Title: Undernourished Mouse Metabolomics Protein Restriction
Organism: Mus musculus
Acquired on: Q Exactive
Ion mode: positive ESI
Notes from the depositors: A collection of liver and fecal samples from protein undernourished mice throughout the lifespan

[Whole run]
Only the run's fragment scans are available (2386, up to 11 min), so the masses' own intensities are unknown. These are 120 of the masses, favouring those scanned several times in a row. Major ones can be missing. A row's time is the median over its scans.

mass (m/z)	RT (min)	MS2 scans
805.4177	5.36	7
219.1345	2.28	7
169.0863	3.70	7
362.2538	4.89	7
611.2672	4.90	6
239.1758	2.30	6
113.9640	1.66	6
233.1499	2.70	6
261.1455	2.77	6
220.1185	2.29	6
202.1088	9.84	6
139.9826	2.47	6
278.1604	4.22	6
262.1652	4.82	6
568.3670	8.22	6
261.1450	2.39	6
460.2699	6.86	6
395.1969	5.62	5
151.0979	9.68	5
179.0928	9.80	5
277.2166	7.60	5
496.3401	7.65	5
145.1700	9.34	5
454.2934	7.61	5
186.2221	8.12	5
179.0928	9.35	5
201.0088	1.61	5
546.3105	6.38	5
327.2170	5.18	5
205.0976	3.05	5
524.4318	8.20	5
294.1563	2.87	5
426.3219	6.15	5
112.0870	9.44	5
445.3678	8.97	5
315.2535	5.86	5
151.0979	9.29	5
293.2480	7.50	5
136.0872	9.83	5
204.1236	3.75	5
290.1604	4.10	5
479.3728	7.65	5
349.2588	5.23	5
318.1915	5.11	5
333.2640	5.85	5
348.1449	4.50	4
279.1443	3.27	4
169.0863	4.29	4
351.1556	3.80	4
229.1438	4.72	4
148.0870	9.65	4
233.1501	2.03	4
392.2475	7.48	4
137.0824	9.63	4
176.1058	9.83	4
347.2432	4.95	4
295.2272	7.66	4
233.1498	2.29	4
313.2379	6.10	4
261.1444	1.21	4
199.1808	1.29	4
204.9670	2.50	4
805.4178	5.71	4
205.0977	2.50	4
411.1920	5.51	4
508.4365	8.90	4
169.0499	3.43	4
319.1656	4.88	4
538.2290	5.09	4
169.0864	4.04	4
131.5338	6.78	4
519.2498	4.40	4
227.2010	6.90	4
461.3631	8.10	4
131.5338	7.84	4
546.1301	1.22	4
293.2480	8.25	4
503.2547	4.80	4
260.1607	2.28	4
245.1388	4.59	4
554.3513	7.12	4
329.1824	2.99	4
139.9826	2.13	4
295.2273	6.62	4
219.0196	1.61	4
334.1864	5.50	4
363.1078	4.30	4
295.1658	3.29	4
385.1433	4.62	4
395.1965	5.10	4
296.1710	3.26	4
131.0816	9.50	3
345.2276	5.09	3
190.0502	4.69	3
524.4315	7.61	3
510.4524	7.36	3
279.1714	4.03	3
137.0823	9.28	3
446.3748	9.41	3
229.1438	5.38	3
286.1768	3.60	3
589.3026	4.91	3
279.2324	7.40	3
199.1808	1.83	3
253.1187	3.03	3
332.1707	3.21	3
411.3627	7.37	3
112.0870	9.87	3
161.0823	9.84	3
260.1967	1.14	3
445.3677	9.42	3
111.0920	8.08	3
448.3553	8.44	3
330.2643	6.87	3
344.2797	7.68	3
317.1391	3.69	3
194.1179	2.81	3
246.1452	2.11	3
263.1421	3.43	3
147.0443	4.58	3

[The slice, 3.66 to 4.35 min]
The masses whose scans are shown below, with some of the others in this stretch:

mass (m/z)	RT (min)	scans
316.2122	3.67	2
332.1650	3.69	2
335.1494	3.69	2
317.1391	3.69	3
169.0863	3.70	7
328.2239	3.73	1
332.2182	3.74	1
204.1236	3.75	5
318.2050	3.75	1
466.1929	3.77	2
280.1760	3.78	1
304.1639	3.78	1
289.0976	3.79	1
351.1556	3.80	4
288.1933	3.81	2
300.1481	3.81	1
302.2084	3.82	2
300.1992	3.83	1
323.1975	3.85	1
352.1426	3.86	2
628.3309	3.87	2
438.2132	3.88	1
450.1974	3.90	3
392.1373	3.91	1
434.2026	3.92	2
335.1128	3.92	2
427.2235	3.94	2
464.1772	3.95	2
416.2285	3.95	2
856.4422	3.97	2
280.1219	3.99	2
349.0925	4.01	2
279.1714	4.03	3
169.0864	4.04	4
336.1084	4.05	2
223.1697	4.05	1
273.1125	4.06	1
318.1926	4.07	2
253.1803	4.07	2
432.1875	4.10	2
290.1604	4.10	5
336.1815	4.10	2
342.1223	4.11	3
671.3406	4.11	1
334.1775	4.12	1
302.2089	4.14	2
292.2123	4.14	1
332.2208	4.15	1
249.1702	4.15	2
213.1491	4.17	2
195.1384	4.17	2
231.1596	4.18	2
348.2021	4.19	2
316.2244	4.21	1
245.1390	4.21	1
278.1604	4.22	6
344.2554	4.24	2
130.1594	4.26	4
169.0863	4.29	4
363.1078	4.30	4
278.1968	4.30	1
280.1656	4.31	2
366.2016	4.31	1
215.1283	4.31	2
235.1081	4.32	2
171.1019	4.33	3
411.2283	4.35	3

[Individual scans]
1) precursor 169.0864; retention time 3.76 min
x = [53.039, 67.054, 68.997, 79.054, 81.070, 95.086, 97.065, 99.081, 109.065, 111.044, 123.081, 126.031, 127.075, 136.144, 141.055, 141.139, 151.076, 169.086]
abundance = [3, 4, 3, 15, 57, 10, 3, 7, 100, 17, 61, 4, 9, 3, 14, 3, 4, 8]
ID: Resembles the [M+H-H2O]+ spectrum of Vanylglycol (COc1cc(C(O)CO)ccc1O, m/z 167.0703); the precursor differs by +H2. That gives C9H13O3+. Treat the relationship as a lead only.
Fragment ions:
  m/z 53.039 C4H5+
  m/z 67.054 C5H7+
  m/z 79.054 C6H7+
  m/z 81.070 C6H9+
  m/z 97.065 C6H9O+
  m/z 109.065 C7H9O+
  m/z 111.044 C6H7O2+
  m/z 123.081 C8H11O+
  m/z 127.075 C7H11O2+
  m/z 151.076 C9H11O2+
  m/z 169.086 C9H13O3+ precursor

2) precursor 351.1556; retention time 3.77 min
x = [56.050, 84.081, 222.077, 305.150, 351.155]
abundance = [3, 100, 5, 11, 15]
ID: C17H23N2O6+ fits the precursor's mass; [M+H]+ of C17H22N2O6. Structure not assigned.
Fragment ions:
  m/z 84.081 C5H10N+
  m/z 222.077 C11H12NO4+
  m/z 305.150 C16H21N2O4+
  m/z 351.155 C17H23N2O6+ precursor

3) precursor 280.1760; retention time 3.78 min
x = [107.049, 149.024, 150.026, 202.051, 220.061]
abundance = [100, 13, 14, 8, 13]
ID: Tentative composition C12H26NO6+. Another ion of the same compound would help confirm this. (p = 0.73).
Fragment ions:
  m/z 107.049 C7H7O+

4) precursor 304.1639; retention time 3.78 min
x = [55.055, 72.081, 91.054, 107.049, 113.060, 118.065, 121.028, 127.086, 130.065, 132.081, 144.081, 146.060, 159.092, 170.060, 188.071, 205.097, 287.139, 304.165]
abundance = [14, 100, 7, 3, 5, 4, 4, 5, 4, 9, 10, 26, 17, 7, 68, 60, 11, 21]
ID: By mass alone: 159.092 C10H11N2+, 144.081 C10H10N+, 132.081 C9H10N+, 91.054 C7H7+, 72.081 C4H10N+, 55.055 C4H7+. Tentative formulas, best first: C14H23N3NaO3+, score 0.09.

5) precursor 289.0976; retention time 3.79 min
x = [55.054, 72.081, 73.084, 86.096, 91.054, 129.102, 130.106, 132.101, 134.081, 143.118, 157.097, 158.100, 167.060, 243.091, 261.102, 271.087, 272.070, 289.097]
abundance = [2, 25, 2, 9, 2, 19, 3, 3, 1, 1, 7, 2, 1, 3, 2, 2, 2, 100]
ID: Tentative composition C18H13N2O2+.

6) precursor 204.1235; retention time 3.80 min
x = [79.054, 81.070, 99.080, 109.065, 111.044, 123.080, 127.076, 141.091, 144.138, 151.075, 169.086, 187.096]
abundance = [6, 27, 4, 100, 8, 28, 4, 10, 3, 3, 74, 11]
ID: Composition C9H18NO4+; not identified further. (p = 1.00). Likely class: Lactones.
Fragment ions:
  m/z 79.054 C6H7+
  m/z 81.070 C6H9+
  m/z 109.065 C7H9O+
  m/z 111.044 C6H7O2+
  m/z 123.080 C8H11O+
  m/z 127.076 C7H11O2+
  m/z 141.091 C8H13O2+
  m/z 169.086 C9H13O3+
  m/z 187.096 C9H15O4+

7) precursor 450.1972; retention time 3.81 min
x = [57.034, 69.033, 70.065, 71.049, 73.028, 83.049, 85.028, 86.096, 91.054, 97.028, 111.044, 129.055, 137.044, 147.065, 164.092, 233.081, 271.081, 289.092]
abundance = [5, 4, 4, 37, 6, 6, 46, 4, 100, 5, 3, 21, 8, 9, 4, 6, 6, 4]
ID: Likely formula C19H28O11 ([M+NH4]+, ion C19H32NO11+). (p = 0.99).
Fragment ions:
  m/z 57.034 C3H5O+
  m/z 71.049 C4H7O+
  m/z 73.028 C3H5O2+
  m/z 83.049 C5H7O+
  m/z 85.028 C4H5O2+
  m/z 91.054 C7H7+
  m/z 97.028 C5H5O2+
  m/z 129.055 C6H9O3+
  m/z 137.044 C4H9O5+
  m/z 147.065 C6H11O4+
  m/z 233.081 C13H13O4+
  m/z 271.081 C12H15O7+
  m/z 289.092 C12H17O8+

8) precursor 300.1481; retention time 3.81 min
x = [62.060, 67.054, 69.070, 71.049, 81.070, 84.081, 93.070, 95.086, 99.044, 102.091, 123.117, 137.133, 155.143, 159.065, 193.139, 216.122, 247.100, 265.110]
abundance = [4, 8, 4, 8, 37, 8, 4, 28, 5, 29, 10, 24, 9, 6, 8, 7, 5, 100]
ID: Tentative composition C11H26NO6S+. This scan alone may not settle the call. (p = 0.72).
Fragment ions:
  m/z 67.054 C5H7+
  m/z 69.070 C5H9+
  m/z 71.049 C4H7O+
  m/z 81.070 C6H9+
  m/z 95.086 C7H11+
  m/z 99.044 C5H7O2+
  m/z 123.117 C9H15+
  m/z 137.133 C10H17+
  m/z 155.143 C10H19O+
  m/z 159.065 C7H11O4+
  m/z 216.122 C10H18NO4+
  m/z 247.100 C11H19O4S+
  m/z 265.110 C11H21O5S+

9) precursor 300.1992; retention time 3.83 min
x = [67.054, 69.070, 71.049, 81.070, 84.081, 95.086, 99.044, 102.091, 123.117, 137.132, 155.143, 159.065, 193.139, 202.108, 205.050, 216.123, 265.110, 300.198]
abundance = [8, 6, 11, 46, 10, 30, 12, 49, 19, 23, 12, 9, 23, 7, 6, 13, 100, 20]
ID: By mass alone: 155.143 C10H19O+, 137.132 C10H17+, 123.117 C9H15+, 102.091 C5H12NO+, 99.044 C5H7O2+, 95.086 C7H11+, 84.081 C5H10N+, 81.070 C6H9+, 71.049 C4H7O+, 69.070 C5H9+, 67.054 C5H7+.

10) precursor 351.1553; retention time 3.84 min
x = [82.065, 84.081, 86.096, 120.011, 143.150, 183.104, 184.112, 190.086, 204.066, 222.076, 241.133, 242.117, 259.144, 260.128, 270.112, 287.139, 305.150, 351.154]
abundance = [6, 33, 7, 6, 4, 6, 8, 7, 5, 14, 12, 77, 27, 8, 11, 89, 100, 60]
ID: Likely formula C17H22N2O6 ([M+H]+, ion C17H23N2O6+). (p = 0.83). Likely class: Carboxylic acids and derivatives.
Fragment ions:
  m/z 82.065 C5H8N+
  m/z 84.081 C5H10N+
  m/z 86.096 C5H12N+
  m/z 184.112 C13H14N+
  m/z 190.086 C11H12NO2+
  m/z 204.066 C11H10NO3+
  m/z 222.076 C11H12NO4+
  m/z 241.133 C15H17N2O+
  m/z 242.117 C15H16NO2+
  m/z 259.144 C15H19N2O2+
  m/z 260.128 C15H18NO3+
  m/z 270.112 C16H16NO3+
  m/z 287.139 C16H19N2O3+
  m/z 305.150 C16H21N2O4+
  m/z 351.154 C17H23N2O6+ precursor

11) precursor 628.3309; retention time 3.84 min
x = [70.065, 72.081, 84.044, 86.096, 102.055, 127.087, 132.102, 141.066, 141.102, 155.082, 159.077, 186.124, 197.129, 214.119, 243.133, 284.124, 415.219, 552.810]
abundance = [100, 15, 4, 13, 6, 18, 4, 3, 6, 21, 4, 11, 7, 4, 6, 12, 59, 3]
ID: Likely formula C27H45N7O10 ([M+H]+, ion C27H46N7O10+). (p = 0.91). Likely class: Carboxylic acids and derivatives.
Fragment ions:
  m/z 70.065 C4H8N+
  m/z 72.081 C4H10N+
  m/z 86.096 C5H12N+
  m/z 102.055 C4H8NO2+
  m/z 127.087 C6H11N2O+
  m/z 141.102 C7H13N2O+
  m/z 155.082 C7H11N2O2+
  m/z 159.077 C6H11N2O3+
  m/z 186.124 C8H16N3O2+
  m/z 197.129 C10H17N2O2+
  m/z 214.119 C9H16N3O3+
  m/z 243.133 C11H19N2O4+
  m/z 284.124 C12H18N3O5+
  m/z 415.219 C18H31N4O7+

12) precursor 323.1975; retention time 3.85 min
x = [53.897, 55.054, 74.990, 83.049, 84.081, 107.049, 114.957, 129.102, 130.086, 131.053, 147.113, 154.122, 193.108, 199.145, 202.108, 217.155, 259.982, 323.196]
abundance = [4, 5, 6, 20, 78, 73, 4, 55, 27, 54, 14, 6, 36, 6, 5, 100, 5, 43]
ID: Likely formula C17H26N2O4 ([M+H]+, ion C17H27N2O4+). (p = 0.93). Likely class: Carboxylic acids and derivatives.
Fragment ions:
  m/z 55.054 C4H7+
  m/z 83.049 C5H7O+
  m/z 84.081 C5H10N+
  m/z 107.049 C7H7O+
  m/z 129.102 C6H13N2O+
  m/z 130.086 C6H12NO2+
  m/z 147.113 C6H15N2O2+
  m/z 154.122 C9H16NO+
  m/z 199.145 C10H19N2O2+
  m/z 202.108 C9H16NO4+
  m/z 217.155 C10H21N2O3+
  m/z 323.196 C17H27N2O4+ precursor
Chance of each structure for C17H26N2O4 [M+H]+:
  CCCC(=O)NC(CCCCNCc1ccccc1O)C(=O)O (in silico) (20%)
  none of these (80%)

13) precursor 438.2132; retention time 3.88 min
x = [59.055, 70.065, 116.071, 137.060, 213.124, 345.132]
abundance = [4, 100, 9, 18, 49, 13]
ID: Tentative composition C21H29N5NaO4+. Another ion of the same compound would help confirm this. (p = 0.53).
Fragment ions:
  m/z 70.065 C4H8N+
  m/z 116.071 C5H10NO2+
  m/z 137.060 C8H9O2+
  m/z 213.124 C10H17N2O3+

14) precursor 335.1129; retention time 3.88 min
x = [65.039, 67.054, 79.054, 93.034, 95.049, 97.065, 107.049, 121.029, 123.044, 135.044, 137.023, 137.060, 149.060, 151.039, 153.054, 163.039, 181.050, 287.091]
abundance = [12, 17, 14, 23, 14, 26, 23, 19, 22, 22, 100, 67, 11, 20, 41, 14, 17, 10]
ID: Likely formula C17H18O7 ([M+H]+, ion C17H19O7+). (p = 0.82).
Fragment ions:
  m/z 65.039 C5H5+
  m/z 67.054 C5H7+
  m/z 79.054 C6H7+
  m/z 93.034 C6H5O+
  m/z 95.049 C6H7O+
  m/z 97.065 C6H9O+
  m/z 107.049 C7H7O+
  m/z 121.029 C7H5O2+
  m/z 123.044 C7H7O2+
  m/z 135.044 C8H7O2+
  m/z 137.023 C7H5O3+
  m/z 137.060 C8H9O2+
  m/z 149.060 C9H9O2+
  m/z 151.039 C8H7O3+
  m/z 153.054 C8H9O3+
  m/z 163.039 C9H7O3+
  m/z 181.050 C9H9O4+
  m/z 287.091 C16H15O5+
Chance of each structure for C17H18O7 [M+H]+:
  COc1cc(CO)ccc1OC(CO)C(=O)c1ccc(O)c(O)c1 (in silico) (19%)
  none of these (81%)

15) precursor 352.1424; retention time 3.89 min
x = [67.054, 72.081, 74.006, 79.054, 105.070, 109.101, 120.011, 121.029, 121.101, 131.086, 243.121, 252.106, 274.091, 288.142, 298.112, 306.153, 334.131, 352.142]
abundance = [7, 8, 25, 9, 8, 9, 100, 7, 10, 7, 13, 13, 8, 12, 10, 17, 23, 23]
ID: Likely formula C14H25NO7S ([M+H]+, ion C14H26NO7S+). (p = 0.86). Likely class: Carboxylic acids and derivatives.
Fragment ions:
  m/z 67.054 C5H7+
  m/z 72.081 C4H10N+
  m/z 74.006 C2H4NS+
  m/z 79.054 C6H7+
  m/z 105.070 C8H9+
  m/z 109.101 C8H13+
  m/z 120.011 C3H6NO2S+
  m/z 121.029 C7H5O2+
  m/z 121.101 C9H13+
  m/z 131.086 C10H11+
  m/z 252.106 C13H18NO2S+
  m/z 274.091 C11H16NO7+
  m/z 352.142 C14H26NO7S+ precursor
Chance of each structure for C14H25NO7S [M+H]+:
  NC(CSC(CCCCCCCC(=O)O)C(O)C(=O)O)C(=O)O (in silico) (8%)
  NC(CSC(C(=O)O)C(O)CCCCCCCC(=O)O)C(=O)O (in silico) (3%)
  none of these (89%)

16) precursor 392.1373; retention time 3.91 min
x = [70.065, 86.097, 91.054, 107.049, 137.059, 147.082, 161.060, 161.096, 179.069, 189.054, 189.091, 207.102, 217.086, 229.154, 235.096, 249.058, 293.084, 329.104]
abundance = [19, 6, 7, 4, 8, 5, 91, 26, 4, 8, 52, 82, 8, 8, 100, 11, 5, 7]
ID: Tentative composition C16H26NO8S+. (p = 0.69).
Fragment ions:
  m/z 91.054 C7H7+
  m/z 107.049 C7H7O+
  m/z 137.059 C8H9O2+
  m/z 161.060 C10H9O2+
  m/z 161.096 C11H13O+
  m/z 179.069 C10H11O3+
  m/z 189.054 C11H9O3+
  m/z 189.091 C12H13O2+
  m/z 207.102 C12H15O3+
  m/z 217.086 C13H13O3+
  m/z 235.096 C13H15O4+
  m/z 249.058 C13H13O3S+
  m/z 293.084 C15H17O4S+

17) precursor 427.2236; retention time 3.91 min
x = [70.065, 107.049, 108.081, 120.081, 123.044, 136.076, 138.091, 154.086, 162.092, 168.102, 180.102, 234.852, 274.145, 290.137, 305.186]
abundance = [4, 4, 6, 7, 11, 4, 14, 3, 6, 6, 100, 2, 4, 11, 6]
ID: Composition C24H31N2O5+; not identified further. (p = 0.92).
Fragment ions:
  m/z 70.065 C4H8N+
  m/z 107.049 C7H7O+
  m/z 108.081 C7H10N+
  m/z 120.081 C8H10N+
  m/z 123.044 C7H7O2+
  m/z 136.076 C8H10NO+
  m/z 138.091 C8H12NO+
  m/z 162.092 C10H12NO+
  m/z 168.102 C9H14NO2+
  m/z 180.102 C10H14NO2+
  m/z 305.186 C17H25N2O3+

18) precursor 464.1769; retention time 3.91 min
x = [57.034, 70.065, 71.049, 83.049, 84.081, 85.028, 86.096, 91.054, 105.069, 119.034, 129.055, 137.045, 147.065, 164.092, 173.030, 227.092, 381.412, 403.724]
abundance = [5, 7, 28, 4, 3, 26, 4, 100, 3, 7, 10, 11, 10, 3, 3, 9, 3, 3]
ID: Formula only (level 4): ion C19H30NO12+; adduct uncertain.
Fragment ions:
  m/z 57.034 C3H5O+
  m/z 71.049 C4H7O+
  m/z 83.049 C5H7O+
  m/z 85.028 C4H5O2+
  m/z 91.054 C7H7+
  m/z 119.034 C4H7O4+
  m/z 129.055 C6H9O3+
  m/z 137.045 C4H9O5+
  m/z 147.065 C6H11O4+
  m/z 227.092 C11H15O5+

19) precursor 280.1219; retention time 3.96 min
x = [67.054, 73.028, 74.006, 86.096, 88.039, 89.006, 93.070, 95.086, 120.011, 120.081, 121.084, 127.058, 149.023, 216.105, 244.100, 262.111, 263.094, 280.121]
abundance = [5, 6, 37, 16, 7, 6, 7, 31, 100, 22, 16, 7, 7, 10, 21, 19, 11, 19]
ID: Likely formula C11H21NO5S ([M+H]+, ion C11H22NO5S+). (p = 0.95). Likely class: Carboxylic acids and derivatives.
Fragment ions:
  m/z 67.054 C5H7+
  m/z 73.028 C3H5O2+
  m/z 74.006 C2H4NS+
  m/z 86.096 C5H12N+
  m/z 88.039 C3H6NO2+
  m/z 89.006 C3H5OS+
  m/z 93.070 C7H9+
  m/z 95.086 C7H11+
  m/z 120.011 C3H6NO2S+
  m/z 120.081 C8H10N+
  m/z 127.058 C7H11S+
  m/z 149.023 C8H5O3+
  m/z 216.105 C10H18NO2S+
  m/z 244.100 C11H18NO3S+
  m/z 262.111 C11H20NO4S+
  m/z 263.094 C11H19O5S+
  m/z 280.121 C11H22NO5S+ precursor
Chance of each structure for C11H21NO5S [M+H]+:
  CCCCCC(O)C(SCC(N)C(=O)O)C(=O)O (in silico) (15%)
  none of these (85%)

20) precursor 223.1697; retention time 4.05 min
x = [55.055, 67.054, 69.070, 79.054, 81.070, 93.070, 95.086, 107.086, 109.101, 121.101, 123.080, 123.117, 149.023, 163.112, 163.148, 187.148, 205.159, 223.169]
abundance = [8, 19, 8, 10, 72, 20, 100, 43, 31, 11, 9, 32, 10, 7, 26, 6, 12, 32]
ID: Composition C14H23O2+; not identified further. (p = 1.00).
Fragment ions:
  m/z 55.055 C4H7+
  m/z 67.054 C5H7+
  m/z 69.070 C5H9+
  m/z 79.054 C6H7+
  m/z 81.070 C6H9+
  m/z 93.070 C7H9+
  m/z 95.086 C7H11+
  m/z 107.086 C8H11+
  m/z 109.101 C8H13+
  m/z 121.101 C9H13+
  m/z 123.080 C8H11O+
  m/z 123.117 C9H15+
  m/z 163.112 C11H15O+
  m/z 163.148 C12H19+
  m/z 187.148 C14H19+
  m/z 205.159 C14H21O+
  m/z 223.169 C14H23O2+ precursor

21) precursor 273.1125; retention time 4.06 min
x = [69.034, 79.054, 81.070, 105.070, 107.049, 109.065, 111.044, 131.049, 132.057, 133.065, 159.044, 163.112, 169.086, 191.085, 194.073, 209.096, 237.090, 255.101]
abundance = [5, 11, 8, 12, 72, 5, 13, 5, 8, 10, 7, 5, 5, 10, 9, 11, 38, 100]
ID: Composition C16H17O4+; not identified further. (p = 1.00).
Fragment ions:
  m/z 69.034 C4H5O+
  m/z 79.054 C6H7+
  m/z 81.070 C6H9+
  m/z 105.070 C8H9+
  m/z 107.049 C7H7O+
  m/z 109.065 C7H9O+
  m/z 111.044 C6H7O2+
  m/z 131.049 C9H7O+
  m/z 133.065 C9H9O+
  m/z 159.044 C10H7O2+
  m/z 169.086 C9H13O3+
  m/z 191.085 C15H11+
  m/z 209.096 C15H13O+
  m/z 237.090 C16H13O2+
  m/z 255.101 C16H15O3+

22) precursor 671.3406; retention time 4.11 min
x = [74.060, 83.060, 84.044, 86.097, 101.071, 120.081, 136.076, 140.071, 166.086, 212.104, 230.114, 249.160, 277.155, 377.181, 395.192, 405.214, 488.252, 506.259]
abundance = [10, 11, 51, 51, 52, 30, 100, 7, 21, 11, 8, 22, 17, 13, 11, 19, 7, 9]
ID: Likely formula C33H46N6O9 ([M+H]+, ion C33H47N6O9+). (p = 1.00). Likely class: Polypeptides.
Fragment ions:
  m/z 74.060 C3H8NO+
  m/z 83.060 C4H7N2+
  m/z 84.044 C4H6NO+
  m/z 86.097 C5H12N+
  m/z 101.071 C4H9N2O+
  m/z 120.081 C8H10N+
  m/z 136.076 C8H10NO+
  m/z 140.071 C7H10NO2+
  m/z 166.086 C9H12NO2+
  m/z 212.104 C9H14N3O3+
  m/z 230.114 C9H16N3O4+
  m/z 249.160 C14H21N2O2+
  m/z 277.155 C15H21N2O3+
  m/z 395.192 C18H27N4O6+
  m/z 405.214 C20H29N4O5+
Chance of each structure for C33H46N6O9 [M+H]+:
  CC(C)CC(N)C(=O)NC(Cc1ccc(O)cc1)C(=O)NC(CCC(N)=O)C(=O)NC(C(=O)NC(Cc1ccccc1)C(=O)O)C(C)O (in silico) (12%)
  none of these (88%)

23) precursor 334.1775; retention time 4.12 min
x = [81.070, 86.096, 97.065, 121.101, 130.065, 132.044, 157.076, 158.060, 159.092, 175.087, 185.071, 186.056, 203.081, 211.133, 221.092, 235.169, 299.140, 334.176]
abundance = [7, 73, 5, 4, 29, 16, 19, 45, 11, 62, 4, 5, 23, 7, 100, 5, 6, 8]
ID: Likely formula C17H23N3O4 ([M+H]+, ion C17H24N3O4+). (p = 0.95).
Fragment ions:
  m/z 81.070 C6H9+
  m/z 86.096 C5H12N+
  m/z 97.065 C6H9O+
  m/z 121.101 C9H13+
  m/z 130.065 C9H8N+
  m/z 132.044 C8H6NO+
  m/z 157.076 C10H9N2+
  m/z 158.060 C10H8NO+
  m/z 159.092 C10H11N2+
  m/z 175.087 C10H11N2O+
  m/z 186.056 C11H8NO2+
  m/z 203.081 C11H11N2O2+
  m/z 211.133 C12H19O3+
  m/z 221.092 C11H13N2O3+
  m/z 235.169 C15H23O2+
  m/z 299.140 C17H19N2O3+
  m/z 334.176 C17H24N3O4+ precursor
Chance of each structure for C17H23N3O4 [M+H]+:
  CC(C)CC(N)C(=O)NC(CC1C(=O)Nc2ccccc21)C(=O)O (in silico) (11%)
  none of these (89%)

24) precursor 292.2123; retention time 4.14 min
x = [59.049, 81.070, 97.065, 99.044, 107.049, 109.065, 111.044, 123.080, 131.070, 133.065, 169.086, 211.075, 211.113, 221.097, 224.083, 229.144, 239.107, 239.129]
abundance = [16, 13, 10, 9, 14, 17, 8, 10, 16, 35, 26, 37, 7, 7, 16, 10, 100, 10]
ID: By mass alone: 131.070 C6H11O3+, 81.070 C6H9+, 59.049 C3H7O+.

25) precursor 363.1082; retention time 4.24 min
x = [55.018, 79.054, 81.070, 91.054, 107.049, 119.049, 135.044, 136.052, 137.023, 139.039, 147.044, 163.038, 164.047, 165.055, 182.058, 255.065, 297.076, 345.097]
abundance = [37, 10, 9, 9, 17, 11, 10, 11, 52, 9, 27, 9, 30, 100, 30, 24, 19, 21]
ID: Likely formula C18H18O8 ([M+H]+, ion C18H19O8+). (p = 0.88).
Fragment ions:
  m/z 55.018 C3H3O+
  m/z 79.054 C6H7+
  m/z 81.070 C6H9+
  m/z 91.054 C7H7+
  m/z 107.049 C7H7O+
  m/z 119.049 C8H7O+
  m/z 135.044 C8H7O2+
  m/z 136.052 C8H8O2+•
  m/z 137.023 C7H5O3+
  m/z 139.039 C7H7O3+
  m/z 147.044 C9H7O2+
  m/z 163.038 C9H7O3+
  m/z 164.047 C9H8O3+•
  m/z 165.055 C9H9O3+
  m/z 182.058 C9H10O4+•
  m/z 255.065 C15H11O4+
  m/z 297.076 C17H13O5+
  m/z 345.097 C18H17O7+

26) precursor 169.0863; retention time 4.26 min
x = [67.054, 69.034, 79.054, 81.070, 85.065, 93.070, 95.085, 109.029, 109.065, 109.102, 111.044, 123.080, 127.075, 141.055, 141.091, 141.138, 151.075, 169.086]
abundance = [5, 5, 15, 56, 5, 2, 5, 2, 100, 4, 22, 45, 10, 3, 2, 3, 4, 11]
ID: Composition C9H13O3+; not identified further. (p = 1.00).
Fragment ions:
  m/z 67.054 C5H7+
  m/z 69.034 C4H5O+
  m/z 79.054 C6H7+
  m/z 81.070 C6H9+
  m/z 85.065 C5H9O+
  m/z 95.085 C7H11+
  m/z 109.065 C7H9O+
  m/z 111.044 C6H7O2+
  m/z 123.080 C8H11O+
  m/z 127.075 C7H11O2+
  m/z 169.086 C9H13O3+ precursor

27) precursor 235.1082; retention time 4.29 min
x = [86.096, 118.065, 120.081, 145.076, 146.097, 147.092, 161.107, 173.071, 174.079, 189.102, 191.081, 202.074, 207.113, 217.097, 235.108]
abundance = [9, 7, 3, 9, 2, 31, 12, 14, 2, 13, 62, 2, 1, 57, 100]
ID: Composition C12H15N2O3+; not identified further. (p = 1.00). Likely class: Diazanaphthalenes.
Fragment ions:
  m/z 118.065 C8H8N+
  m/z 120.081 C8H10N+
  m/z 145.076 C9H9N2+
  m/z 147.092 C9H11N2+
  m/z 161.107 C10H13N2+
  m/z 173.071 C10H9N2O+
  m/z 189.102 C11H13N2O+
  m/z 191.081 C10H11N2O2+
  m/z 217.097 C12H13N2O2+
  m/z 235.108 C12H15N2O3+ precursor

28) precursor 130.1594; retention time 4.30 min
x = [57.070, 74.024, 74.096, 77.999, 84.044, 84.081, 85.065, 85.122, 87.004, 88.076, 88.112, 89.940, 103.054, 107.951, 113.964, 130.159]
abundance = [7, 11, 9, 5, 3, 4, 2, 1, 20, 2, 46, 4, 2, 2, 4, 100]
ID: Composition C8H20N+; not identified further. (p = 1.00). Likely class: Organonitrogen compounds.
Fragment ions:
  m/z 57.070 C4H9+
  m/z 74.096 C4H12N+
  m/z 88.112 C5H14N+
  m/z 130.159 C8H20N+ precursor

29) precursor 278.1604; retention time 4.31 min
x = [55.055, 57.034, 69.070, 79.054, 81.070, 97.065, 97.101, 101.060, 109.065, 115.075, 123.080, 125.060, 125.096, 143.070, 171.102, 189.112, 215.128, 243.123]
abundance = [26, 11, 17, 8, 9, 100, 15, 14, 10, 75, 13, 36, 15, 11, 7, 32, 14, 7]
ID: Composition C12H24NO6+; not identified further. (p = 0.91).
Fragment ions:
  m/z 55.055 C4H7+
  m/z 57.034 C3H5O+
  m/z 69.070 C5H9+
  m/z 79.054 C6H7+
  m/z 81.070 C6H9+
  m/z 97.065 C6H9O+
  m/z 97.101 C7H13+
  m/z 101.060 C5H9O2+
  m/z 109.065 C7H9O+
  m/z 115.075 C6H11O2+
  m/z 123.080 C8H11O+
  m/z 125.060 C7H9O2+
  m/z 125.096 C8H13O+
  m/z 143.070 C7H11O3+
  m/z 171.102 C9H15O3+
  m/z 189.112 C9H17O4+
  m/z 215.128 C11H19O4+
  m/z 243.123 C12H19O5+

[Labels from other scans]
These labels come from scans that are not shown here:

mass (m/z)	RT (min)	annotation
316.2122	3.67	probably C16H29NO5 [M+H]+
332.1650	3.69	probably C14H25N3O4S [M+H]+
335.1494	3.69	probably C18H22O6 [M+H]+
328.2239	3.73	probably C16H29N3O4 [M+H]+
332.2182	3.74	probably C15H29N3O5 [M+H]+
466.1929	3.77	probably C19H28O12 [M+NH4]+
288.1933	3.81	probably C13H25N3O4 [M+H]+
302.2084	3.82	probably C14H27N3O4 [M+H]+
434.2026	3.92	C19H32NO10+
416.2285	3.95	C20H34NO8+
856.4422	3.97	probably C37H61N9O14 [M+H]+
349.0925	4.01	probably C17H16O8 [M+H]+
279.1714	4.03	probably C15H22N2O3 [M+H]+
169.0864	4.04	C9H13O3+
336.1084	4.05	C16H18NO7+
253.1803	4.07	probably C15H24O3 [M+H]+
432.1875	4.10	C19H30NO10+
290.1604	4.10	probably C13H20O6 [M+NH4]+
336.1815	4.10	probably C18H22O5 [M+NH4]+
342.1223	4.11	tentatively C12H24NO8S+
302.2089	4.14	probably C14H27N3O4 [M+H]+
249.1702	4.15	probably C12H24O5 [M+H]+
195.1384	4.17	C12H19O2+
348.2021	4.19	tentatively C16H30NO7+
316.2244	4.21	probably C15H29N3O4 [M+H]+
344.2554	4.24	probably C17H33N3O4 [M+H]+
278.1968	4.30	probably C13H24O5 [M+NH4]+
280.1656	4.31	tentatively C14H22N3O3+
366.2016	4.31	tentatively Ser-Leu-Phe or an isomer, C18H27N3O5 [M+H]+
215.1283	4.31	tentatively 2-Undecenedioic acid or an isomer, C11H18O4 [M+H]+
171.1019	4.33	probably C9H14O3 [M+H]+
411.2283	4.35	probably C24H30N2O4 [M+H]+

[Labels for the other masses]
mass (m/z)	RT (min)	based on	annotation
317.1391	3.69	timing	probably [M+H-H2O]+ of the molecule that gives 335.1494 (C18H22O6)
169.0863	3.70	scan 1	C9H13O3+
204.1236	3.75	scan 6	C9H18NO4+
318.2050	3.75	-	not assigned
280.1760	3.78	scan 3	tentatively C12H26NO6+
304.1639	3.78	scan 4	not assigned
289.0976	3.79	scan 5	tentatively C18H13N2O2+
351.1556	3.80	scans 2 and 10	probably C17H22N2O6 [M+H]+
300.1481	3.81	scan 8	tentatively C11H26NO6S+
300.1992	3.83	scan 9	not assigned
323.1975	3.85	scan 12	probably C17H26N2O4 [M+H]+
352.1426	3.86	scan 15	probably C14H25NO7S [M+H]+
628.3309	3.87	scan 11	probably C27H45N7O10 [M+H]+
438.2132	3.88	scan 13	tentatively C21H29N5NaO4+
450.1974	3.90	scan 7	probably C19H28O11 [M+NH4]+
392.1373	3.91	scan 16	tentatively C16H26NO8S+
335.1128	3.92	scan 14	probably C17H18O7 [M+H]+
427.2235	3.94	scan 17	C24H31N2O5+
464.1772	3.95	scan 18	C19H30NO12+
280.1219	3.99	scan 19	probably C11H21NO5S [M+H]+
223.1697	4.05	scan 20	C14H23O2+
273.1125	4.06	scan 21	C16H17O4+
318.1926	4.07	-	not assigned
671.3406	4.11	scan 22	probably C33H46N6O9 [M+H]+
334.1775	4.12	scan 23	probably C17H23N3O4 [M+H]+
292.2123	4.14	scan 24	not assigned
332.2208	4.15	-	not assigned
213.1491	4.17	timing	probably [M+H-2H2O]+ of the molecule that gives 249.1702 (C12H24O5)
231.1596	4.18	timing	probably [M+H-H2O]+ of the molecule that gives 249.1702 (C12H24O5)
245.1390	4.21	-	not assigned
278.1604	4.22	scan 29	C12H24NO6+
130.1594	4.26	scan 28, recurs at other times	C8H20N+ (perhaps background, or a peak's tail)
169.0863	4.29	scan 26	C9H13O3+
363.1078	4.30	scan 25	probably C18H18O8 [M+H]+
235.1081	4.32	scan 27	C12H15N2O3+

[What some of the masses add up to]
- At 3.69 min, 2 masses probably come from one molecule, C18H22O6: 335.1494 [M+H]+ and 317.1391 [M+H-H2O]+.
- At 4.15 min, 3 masses probably come from one molecule, C12H24O5: 249.1702 [M+H]+, 231.1596 [M+H-H2O]+ and 213.1491 [M+H-2H2O]+.